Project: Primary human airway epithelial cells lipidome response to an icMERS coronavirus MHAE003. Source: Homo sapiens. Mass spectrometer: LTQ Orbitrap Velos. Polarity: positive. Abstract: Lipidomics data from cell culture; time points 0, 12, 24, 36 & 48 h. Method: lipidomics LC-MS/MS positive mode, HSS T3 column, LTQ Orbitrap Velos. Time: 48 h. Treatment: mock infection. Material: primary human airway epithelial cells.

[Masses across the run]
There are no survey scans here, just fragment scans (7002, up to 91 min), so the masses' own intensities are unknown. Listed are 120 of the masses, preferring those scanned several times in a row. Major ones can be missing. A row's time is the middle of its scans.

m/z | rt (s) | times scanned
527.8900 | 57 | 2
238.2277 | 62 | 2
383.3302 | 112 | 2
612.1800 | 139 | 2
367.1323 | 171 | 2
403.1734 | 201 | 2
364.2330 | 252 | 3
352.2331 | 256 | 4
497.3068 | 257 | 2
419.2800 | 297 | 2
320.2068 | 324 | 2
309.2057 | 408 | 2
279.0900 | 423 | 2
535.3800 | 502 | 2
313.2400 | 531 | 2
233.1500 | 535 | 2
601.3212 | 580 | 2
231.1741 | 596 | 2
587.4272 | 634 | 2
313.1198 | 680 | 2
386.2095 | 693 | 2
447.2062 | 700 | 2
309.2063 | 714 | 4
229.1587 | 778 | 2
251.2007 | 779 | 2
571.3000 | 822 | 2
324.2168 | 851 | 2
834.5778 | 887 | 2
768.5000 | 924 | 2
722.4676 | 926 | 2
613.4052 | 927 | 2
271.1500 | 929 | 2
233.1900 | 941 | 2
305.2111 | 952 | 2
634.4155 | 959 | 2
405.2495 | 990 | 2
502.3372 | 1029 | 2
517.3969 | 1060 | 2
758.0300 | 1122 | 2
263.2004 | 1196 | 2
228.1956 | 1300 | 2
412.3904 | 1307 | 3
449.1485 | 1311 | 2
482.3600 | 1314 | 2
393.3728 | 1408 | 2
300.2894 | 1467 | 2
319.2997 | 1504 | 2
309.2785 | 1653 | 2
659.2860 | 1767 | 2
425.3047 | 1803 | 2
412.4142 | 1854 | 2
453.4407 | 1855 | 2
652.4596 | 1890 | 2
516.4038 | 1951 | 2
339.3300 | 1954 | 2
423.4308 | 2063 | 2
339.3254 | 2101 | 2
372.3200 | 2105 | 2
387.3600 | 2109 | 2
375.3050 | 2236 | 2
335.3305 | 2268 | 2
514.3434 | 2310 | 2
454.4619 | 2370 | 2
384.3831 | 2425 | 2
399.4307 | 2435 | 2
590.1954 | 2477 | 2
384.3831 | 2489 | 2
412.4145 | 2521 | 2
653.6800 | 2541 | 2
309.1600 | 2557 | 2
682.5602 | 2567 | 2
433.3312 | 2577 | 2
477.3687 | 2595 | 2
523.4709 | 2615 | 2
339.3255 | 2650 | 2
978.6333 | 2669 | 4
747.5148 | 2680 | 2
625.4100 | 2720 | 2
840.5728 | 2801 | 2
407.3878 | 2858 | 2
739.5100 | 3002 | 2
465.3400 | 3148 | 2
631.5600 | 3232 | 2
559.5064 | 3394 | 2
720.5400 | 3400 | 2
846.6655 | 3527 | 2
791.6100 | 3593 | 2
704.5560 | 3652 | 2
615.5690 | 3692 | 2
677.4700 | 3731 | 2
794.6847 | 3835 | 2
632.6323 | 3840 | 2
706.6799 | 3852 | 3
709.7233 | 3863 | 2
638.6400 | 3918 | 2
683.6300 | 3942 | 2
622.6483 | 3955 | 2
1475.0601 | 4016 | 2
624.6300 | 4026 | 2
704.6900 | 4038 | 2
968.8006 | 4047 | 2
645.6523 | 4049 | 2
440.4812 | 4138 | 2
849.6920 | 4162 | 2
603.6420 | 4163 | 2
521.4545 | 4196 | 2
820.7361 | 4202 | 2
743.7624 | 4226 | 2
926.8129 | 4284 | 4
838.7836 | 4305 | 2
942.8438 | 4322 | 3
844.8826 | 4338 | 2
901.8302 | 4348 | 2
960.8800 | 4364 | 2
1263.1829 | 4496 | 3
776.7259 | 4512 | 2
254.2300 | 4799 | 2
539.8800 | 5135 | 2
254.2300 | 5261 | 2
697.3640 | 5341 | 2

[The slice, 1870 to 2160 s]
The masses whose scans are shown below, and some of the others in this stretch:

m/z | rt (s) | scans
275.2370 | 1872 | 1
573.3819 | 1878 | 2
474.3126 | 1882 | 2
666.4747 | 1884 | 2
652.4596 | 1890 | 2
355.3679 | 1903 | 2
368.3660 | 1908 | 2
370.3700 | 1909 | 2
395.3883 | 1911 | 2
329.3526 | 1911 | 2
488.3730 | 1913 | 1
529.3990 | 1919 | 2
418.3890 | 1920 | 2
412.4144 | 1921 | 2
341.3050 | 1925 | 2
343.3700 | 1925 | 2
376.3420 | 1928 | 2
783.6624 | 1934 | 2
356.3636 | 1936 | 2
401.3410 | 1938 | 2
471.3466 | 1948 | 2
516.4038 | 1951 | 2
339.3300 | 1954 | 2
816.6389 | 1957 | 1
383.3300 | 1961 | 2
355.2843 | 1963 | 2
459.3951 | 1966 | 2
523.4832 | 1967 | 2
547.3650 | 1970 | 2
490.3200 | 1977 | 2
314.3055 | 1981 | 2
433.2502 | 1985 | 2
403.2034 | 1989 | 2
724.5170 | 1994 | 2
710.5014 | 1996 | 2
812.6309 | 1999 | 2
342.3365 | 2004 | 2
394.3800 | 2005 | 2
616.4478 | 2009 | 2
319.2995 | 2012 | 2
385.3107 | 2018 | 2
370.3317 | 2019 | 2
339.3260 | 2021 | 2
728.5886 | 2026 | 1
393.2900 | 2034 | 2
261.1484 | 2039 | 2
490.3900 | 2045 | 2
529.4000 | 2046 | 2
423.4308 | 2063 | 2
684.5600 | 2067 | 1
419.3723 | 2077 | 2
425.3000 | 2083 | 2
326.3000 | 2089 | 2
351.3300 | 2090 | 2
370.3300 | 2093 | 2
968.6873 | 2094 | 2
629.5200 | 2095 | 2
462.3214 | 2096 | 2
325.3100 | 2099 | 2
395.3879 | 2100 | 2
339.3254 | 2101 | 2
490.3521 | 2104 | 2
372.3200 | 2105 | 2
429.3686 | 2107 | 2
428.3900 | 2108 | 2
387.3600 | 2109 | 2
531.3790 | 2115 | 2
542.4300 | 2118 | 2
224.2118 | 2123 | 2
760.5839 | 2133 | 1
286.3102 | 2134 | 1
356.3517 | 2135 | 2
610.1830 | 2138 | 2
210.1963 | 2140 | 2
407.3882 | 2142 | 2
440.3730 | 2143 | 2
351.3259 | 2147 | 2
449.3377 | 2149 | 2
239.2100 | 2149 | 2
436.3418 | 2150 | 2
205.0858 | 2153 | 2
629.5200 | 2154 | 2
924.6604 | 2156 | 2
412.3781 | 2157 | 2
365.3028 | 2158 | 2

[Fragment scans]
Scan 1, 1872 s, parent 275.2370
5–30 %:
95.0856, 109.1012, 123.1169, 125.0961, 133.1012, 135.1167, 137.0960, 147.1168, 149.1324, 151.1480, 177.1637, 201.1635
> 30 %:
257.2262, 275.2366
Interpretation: Peaks explained: 257.2262 C19H29+, 151.1480 C11H19+, 125.0961 C8H13O+, 123.1169 C9H15+. C19H31O+; most likely C19H30O as [M+H]+. No structure assigned.

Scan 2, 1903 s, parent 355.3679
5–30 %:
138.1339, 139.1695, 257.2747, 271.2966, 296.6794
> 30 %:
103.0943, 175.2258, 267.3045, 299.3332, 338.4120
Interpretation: Tentative composition C22H47N2O+. Much of the strong signal is not assigned to this ion.

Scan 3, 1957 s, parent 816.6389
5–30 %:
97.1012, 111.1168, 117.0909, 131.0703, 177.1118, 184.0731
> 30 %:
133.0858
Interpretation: Peaks explained: 177.1118 C8H17O4+, 133.0858 C6H13O3+, 117.0909 C6H13O2+. C42H90NO13+; most likely C42H86O13 as [M+NH4]+. No structure assigned. Likely class: Organooxygen compounds.
Candidates for C42H86O13 [M+NH4]+, with the chance of each: CCCCCCCCCCCCCCCCCCOCCOCCOCCOCCOCCOCCOCCOCCOCCOCCOCCOCCO (49%); none of these (51%)

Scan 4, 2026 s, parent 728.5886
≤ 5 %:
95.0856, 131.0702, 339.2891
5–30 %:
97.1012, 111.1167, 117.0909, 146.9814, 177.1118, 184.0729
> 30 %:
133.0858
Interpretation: Tentatively CCCCCCCCCCCCCCCCCCOCCOCCOCCOCCOCCOCCOCCOCCOCCOCCO or a related isomer (C38H78O11, [M+NH4]+). Likely class: Organooxygen compounds.

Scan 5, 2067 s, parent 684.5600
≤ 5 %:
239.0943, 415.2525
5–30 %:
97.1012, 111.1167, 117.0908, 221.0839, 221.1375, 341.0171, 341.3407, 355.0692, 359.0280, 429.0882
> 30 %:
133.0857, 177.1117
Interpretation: Reads as siloxane background ion.

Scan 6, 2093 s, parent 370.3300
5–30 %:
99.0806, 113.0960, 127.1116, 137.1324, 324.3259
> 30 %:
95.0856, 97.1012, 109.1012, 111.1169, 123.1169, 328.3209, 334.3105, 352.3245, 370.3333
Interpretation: C22H44NO3+; most likely C22H43NO3 as [M+H]+. No structure assigned.

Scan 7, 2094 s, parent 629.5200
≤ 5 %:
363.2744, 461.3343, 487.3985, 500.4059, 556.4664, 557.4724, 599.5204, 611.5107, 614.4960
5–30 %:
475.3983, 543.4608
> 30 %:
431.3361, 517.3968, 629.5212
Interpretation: Reads as inorganic or metal-containing ion. This scan alone may not settle the call.

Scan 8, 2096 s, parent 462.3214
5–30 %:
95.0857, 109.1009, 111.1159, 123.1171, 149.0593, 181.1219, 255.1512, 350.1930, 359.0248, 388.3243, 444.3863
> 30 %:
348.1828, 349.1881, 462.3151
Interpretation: By mass alone: 123.1171 C9H15+, 111.1159 C8H15+, 109.1009 C8H13+, 95.0857 C7H11+. Formula: undetermined. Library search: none.

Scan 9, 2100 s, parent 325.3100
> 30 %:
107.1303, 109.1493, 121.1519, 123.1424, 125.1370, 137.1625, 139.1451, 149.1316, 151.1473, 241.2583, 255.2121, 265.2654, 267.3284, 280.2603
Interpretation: Composition C21H41O2+; not identified further. This scan alone may not settle the call.

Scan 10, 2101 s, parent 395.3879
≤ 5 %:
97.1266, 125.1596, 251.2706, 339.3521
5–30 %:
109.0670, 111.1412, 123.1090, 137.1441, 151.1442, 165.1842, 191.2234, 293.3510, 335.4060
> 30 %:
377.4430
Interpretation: Composition C26H51O2+; not identified further. This scan alone may not settle the call. Much of the strong signal is not assigned to this ion.

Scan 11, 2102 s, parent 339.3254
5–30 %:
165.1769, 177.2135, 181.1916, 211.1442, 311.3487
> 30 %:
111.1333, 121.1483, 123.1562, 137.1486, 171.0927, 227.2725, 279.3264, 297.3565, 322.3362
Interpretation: Tentative composition C22H43O2+. Much of the strong signal is not assigned to this ion.

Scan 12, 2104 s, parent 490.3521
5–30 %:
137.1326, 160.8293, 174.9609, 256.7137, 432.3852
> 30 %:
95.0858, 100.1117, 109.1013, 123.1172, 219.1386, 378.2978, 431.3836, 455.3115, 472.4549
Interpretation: Tentative composition C29H48NO5+. This scan alone may not settle the call.

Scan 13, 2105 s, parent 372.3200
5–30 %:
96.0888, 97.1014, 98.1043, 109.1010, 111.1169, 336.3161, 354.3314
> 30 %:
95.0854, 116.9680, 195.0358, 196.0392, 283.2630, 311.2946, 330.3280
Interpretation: By mass alone: 111.1169 C8H15+, 109.1010 C8H13+, 97.1014 C7H13+, 95.0854 C7H11+. Formula: undetermined. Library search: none.

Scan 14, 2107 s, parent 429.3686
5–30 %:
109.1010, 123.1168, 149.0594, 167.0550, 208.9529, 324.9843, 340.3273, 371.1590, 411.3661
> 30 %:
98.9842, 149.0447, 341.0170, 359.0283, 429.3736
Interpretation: Reads as siloxane background ion.

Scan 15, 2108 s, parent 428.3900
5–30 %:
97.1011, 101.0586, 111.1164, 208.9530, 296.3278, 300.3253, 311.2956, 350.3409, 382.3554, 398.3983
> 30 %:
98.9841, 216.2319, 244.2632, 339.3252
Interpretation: By mass alone: 111.1164 C8H15+, 97.1011 C7H13+. Formula: undetermined. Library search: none.

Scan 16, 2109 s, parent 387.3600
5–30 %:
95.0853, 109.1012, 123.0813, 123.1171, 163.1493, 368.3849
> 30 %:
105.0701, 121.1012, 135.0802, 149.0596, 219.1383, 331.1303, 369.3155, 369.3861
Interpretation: By mass alone: 123.0813 C8H11O+, 121.1012 C9H13+, 109.1012 C8H13+, 105.0701 C8H9+, 95.0853 C7H11+. Formula: undetermined. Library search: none.

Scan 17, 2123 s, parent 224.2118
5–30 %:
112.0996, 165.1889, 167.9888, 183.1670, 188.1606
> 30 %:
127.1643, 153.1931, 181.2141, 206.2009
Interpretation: Tentative composition C13H26N3+. This scan alone may not settle the call. Much of the strong signal is not assigned to this ion.

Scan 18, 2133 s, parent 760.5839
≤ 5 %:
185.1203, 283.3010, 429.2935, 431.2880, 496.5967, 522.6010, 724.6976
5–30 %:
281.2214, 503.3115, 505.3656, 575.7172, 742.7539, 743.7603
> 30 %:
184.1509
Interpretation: Tentative composition C42H83NO8P+. This scan alone may not settle the call. Much of the strong signal is not assigned to this ion.

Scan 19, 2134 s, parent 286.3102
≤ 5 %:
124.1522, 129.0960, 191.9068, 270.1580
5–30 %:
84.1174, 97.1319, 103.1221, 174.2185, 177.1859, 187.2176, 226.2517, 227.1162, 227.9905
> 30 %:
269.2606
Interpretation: Tentative composition C18H40NO+. Much of the strong signal is not assigned to this ion.

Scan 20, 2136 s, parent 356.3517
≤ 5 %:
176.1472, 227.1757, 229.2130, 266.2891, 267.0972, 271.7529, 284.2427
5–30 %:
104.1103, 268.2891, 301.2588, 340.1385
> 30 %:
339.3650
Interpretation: Composition C22H46NO2+; not identified further. Much of the strong signal is not assigned to this ion.

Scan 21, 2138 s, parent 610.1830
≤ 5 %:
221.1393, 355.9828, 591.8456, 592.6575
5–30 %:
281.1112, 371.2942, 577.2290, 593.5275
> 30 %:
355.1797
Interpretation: Reads as siloxane background ion. This scan alone may not settle the call.

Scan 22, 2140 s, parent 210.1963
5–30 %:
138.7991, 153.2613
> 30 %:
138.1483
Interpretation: Composition C12H24N3+; not identified further. This scan alone may not settle the call. Much of the strong signal is not assigned to this ion.

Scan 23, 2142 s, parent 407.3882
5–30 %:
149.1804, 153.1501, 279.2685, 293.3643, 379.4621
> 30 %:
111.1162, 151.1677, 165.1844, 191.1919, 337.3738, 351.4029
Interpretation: Composition C27H51O2+; not identified further. This scan alone may not settle the call. Much of the strong signal is not assigned to this ion.

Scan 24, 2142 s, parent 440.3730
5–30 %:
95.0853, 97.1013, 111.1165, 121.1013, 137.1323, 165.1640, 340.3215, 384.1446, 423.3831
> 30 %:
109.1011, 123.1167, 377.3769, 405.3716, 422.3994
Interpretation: Assigned product ions: 340.3215 C21H42NO2+, 123.1167 C9H15+, 109.1011 C8H13+. Tentative composition C26H50NO4+.

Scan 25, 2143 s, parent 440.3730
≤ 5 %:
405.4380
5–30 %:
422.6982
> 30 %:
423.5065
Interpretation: Tentative composition C26H50NO4+. This scan alone may not settle the call. Much of the strong signal is not assigned to this ion.

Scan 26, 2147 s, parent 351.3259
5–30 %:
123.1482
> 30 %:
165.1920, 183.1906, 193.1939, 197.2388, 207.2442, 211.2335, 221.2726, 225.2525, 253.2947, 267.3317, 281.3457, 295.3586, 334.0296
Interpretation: Composition C23H43O2+; not identified further. This scan alone may not settle the call. Much of the strong signal is not assigned to this ion.

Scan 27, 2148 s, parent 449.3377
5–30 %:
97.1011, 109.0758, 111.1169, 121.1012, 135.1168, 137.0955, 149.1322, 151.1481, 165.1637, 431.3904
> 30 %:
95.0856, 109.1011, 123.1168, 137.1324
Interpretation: By mass alone: 151.1481 C11H19+, 137.1324 C10H17+, 123.1168 C9H15+, 109.1011 C8H13+, 95.0856 C7H11+. Ranked ion formulas (unconfirmed): C26H45N2O4+, score 0.21; C31H45O2+, score 0.13; C24H50O5P+, score 0.12. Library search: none.

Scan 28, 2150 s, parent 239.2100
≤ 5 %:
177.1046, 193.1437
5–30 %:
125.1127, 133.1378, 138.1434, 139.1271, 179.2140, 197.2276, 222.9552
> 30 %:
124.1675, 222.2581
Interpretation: Composition C14H27N2O+; not identified further. This scan alone may not settle the call. Much of the strong signal is not assigned to this ion.

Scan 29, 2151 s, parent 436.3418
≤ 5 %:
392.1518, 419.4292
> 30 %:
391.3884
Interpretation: Tentative composition C26H46NO4+. This scan alone may not settle the call. Much of the strong signal is not assigned to this ion.

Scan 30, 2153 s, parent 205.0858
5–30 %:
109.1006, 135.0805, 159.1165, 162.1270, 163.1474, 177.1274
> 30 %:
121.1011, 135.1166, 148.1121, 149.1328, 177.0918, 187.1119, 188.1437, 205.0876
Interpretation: Neutral losses: CO to 177.0918. Tentative composition C12H13O3+. This spectrum alone may not be enough to confirm it.

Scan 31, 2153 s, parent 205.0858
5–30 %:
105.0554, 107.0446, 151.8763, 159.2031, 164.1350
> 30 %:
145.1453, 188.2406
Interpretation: By mass alone: 105.0554 C4H9O3+. Formula: undetermined. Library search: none.

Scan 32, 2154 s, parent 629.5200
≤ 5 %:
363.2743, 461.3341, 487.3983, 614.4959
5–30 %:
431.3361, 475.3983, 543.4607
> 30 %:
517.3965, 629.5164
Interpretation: Reads as inorganic or metal-containing ion. This scan alone may not settle the call.

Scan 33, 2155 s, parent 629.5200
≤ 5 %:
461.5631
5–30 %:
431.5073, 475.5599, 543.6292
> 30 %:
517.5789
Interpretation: Reads as inorganic or metal-containing ion.

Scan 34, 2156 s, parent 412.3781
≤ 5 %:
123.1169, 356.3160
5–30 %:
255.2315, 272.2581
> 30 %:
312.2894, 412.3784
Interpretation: C25H50NO3+; most likely C25H49NO3 as [M+H]+. No structure assigned. Likely class: Fatty Acyls.
Candidates for C25H49NO3 [M+H]+, with the chance of each: CCCCCCCCCCCCCC(=O)OCCN1C(C)(C)CC(O)CC1(C)C (in silico) (18%); none of these (82%)

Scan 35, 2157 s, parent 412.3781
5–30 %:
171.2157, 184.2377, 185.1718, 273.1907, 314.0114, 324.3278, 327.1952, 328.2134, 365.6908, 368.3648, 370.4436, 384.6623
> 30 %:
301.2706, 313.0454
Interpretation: Composition C25H50NO3+; not identified further. This scan alone may not settle the call.

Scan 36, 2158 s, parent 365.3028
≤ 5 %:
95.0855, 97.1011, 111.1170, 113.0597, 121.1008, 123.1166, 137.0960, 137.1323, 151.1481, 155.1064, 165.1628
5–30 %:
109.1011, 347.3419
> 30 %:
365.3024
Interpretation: By mass alone: 137.1323 C10H17+, 123.1166 C9H15+, 109.1011 C8H13+, 97.1011 C7H13+, 95.0855 C7H11+. Formula: undetermined. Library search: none.

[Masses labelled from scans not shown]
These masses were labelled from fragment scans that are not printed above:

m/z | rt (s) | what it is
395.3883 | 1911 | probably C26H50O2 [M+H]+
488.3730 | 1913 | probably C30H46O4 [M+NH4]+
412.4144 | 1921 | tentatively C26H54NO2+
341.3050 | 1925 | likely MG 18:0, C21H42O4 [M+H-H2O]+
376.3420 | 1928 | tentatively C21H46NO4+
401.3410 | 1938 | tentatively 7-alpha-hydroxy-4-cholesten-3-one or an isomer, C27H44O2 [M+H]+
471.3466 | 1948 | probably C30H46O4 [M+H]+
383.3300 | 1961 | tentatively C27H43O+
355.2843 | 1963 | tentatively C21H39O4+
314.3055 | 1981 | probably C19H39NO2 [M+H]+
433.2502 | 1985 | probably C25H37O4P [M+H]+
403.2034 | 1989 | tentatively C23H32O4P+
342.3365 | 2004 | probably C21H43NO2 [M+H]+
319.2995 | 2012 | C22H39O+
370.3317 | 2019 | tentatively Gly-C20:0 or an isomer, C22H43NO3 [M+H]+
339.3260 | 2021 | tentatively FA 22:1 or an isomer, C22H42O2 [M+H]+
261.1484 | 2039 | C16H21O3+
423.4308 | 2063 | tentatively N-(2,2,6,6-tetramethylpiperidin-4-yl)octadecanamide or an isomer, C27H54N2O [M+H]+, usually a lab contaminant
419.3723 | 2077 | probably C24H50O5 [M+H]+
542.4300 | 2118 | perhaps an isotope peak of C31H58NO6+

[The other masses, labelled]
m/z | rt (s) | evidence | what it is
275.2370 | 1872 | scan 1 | probably C19H30O [M+H]+
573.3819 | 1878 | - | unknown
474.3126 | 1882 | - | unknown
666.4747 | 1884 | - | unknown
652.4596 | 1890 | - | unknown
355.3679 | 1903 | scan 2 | tentatively C22H47N2O+ (the spectrum may be mixed)
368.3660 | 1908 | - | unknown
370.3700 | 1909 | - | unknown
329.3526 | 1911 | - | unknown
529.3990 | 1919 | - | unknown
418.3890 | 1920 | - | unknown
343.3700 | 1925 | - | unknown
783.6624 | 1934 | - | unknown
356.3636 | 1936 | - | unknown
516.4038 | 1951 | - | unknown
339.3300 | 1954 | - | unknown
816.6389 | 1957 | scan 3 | probably C42H86O13 [M+NH4]+
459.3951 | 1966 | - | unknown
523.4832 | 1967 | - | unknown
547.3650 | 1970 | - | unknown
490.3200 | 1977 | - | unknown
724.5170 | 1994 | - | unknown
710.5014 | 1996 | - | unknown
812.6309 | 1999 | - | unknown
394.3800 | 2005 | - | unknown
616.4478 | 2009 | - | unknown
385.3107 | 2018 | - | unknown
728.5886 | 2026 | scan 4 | tentatively CCCCCCCCCCCCCCCCCCOCCOCCOCCOCCOCCOCCOCCOCCOCCOCCO or an isomer, C38H78O11 [M+NH4]+, usually a lab contaminant
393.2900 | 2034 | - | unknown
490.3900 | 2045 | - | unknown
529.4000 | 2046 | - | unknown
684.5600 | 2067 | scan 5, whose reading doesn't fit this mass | unknown
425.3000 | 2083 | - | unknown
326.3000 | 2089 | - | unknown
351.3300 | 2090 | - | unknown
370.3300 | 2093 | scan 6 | probably C22H43NO3 [M+H]+
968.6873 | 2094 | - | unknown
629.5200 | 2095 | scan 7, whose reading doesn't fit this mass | unknown
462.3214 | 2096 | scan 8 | unknown
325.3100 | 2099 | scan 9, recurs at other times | probably C21H41O2+ (perhaps background, or a peak's tail)
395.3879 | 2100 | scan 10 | probably C26H51O2+ (the spectrum may be mixed)
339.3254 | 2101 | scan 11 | tentatively C22H43O2+ (the spectrum may be mixed)
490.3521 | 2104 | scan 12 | tentatively C29H48NO5+
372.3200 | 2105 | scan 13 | unknown
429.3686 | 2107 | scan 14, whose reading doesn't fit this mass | unknown
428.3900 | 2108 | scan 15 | unknown
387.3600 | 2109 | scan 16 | unknown
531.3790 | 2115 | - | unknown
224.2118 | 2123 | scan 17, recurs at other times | tentatively C13H26N3+ (the spectrum may be mixed) (perhaps background, or a peak's tail)
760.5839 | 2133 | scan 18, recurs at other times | tentatively C42H83NO8P+ (the spectrum may be mixed) (perhaps background, or a peak's tail)
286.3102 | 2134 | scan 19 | tentatively C18H40NO+ (the spectrum may be mixed)
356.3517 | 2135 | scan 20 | probably C22H46NO2+ (the spectrum may be mixed)
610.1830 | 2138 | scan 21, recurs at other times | probably a siloxane background ion (perhaps background, or a peak's tail)
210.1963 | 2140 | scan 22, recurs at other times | probably C12H24N3+ (the spectrum may be mixed) (perhaps background, or a peak's tail)
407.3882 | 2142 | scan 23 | probably C27H51O2+ (the spectrum may be mixed)
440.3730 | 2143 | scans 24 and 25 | tentatively C26H50NO4+
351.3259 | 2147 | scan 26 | probably C23H43O2+ (the spectrum may be mixed)
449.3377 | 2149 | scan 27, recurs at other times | unknown (perhaps background, or a peak's tail)
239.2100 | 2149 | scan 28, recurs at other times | probably C14H27N2O+ (the spectrum may be mixed) (perhaps background, or a peak's tail)
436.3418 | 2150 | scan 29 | tentatively C26H46NO4+ (the spectrum may be mixed)
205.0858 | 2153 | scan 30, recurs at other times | tentatively C12H13O3+ (perhaps background, or a peak's tail)
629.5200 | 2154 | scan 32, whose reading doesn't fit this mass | unknown
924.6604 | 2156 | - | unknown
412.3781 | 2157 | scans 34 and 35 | probably C25H49NO3 [M+H]+
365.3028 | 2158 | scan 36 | unknown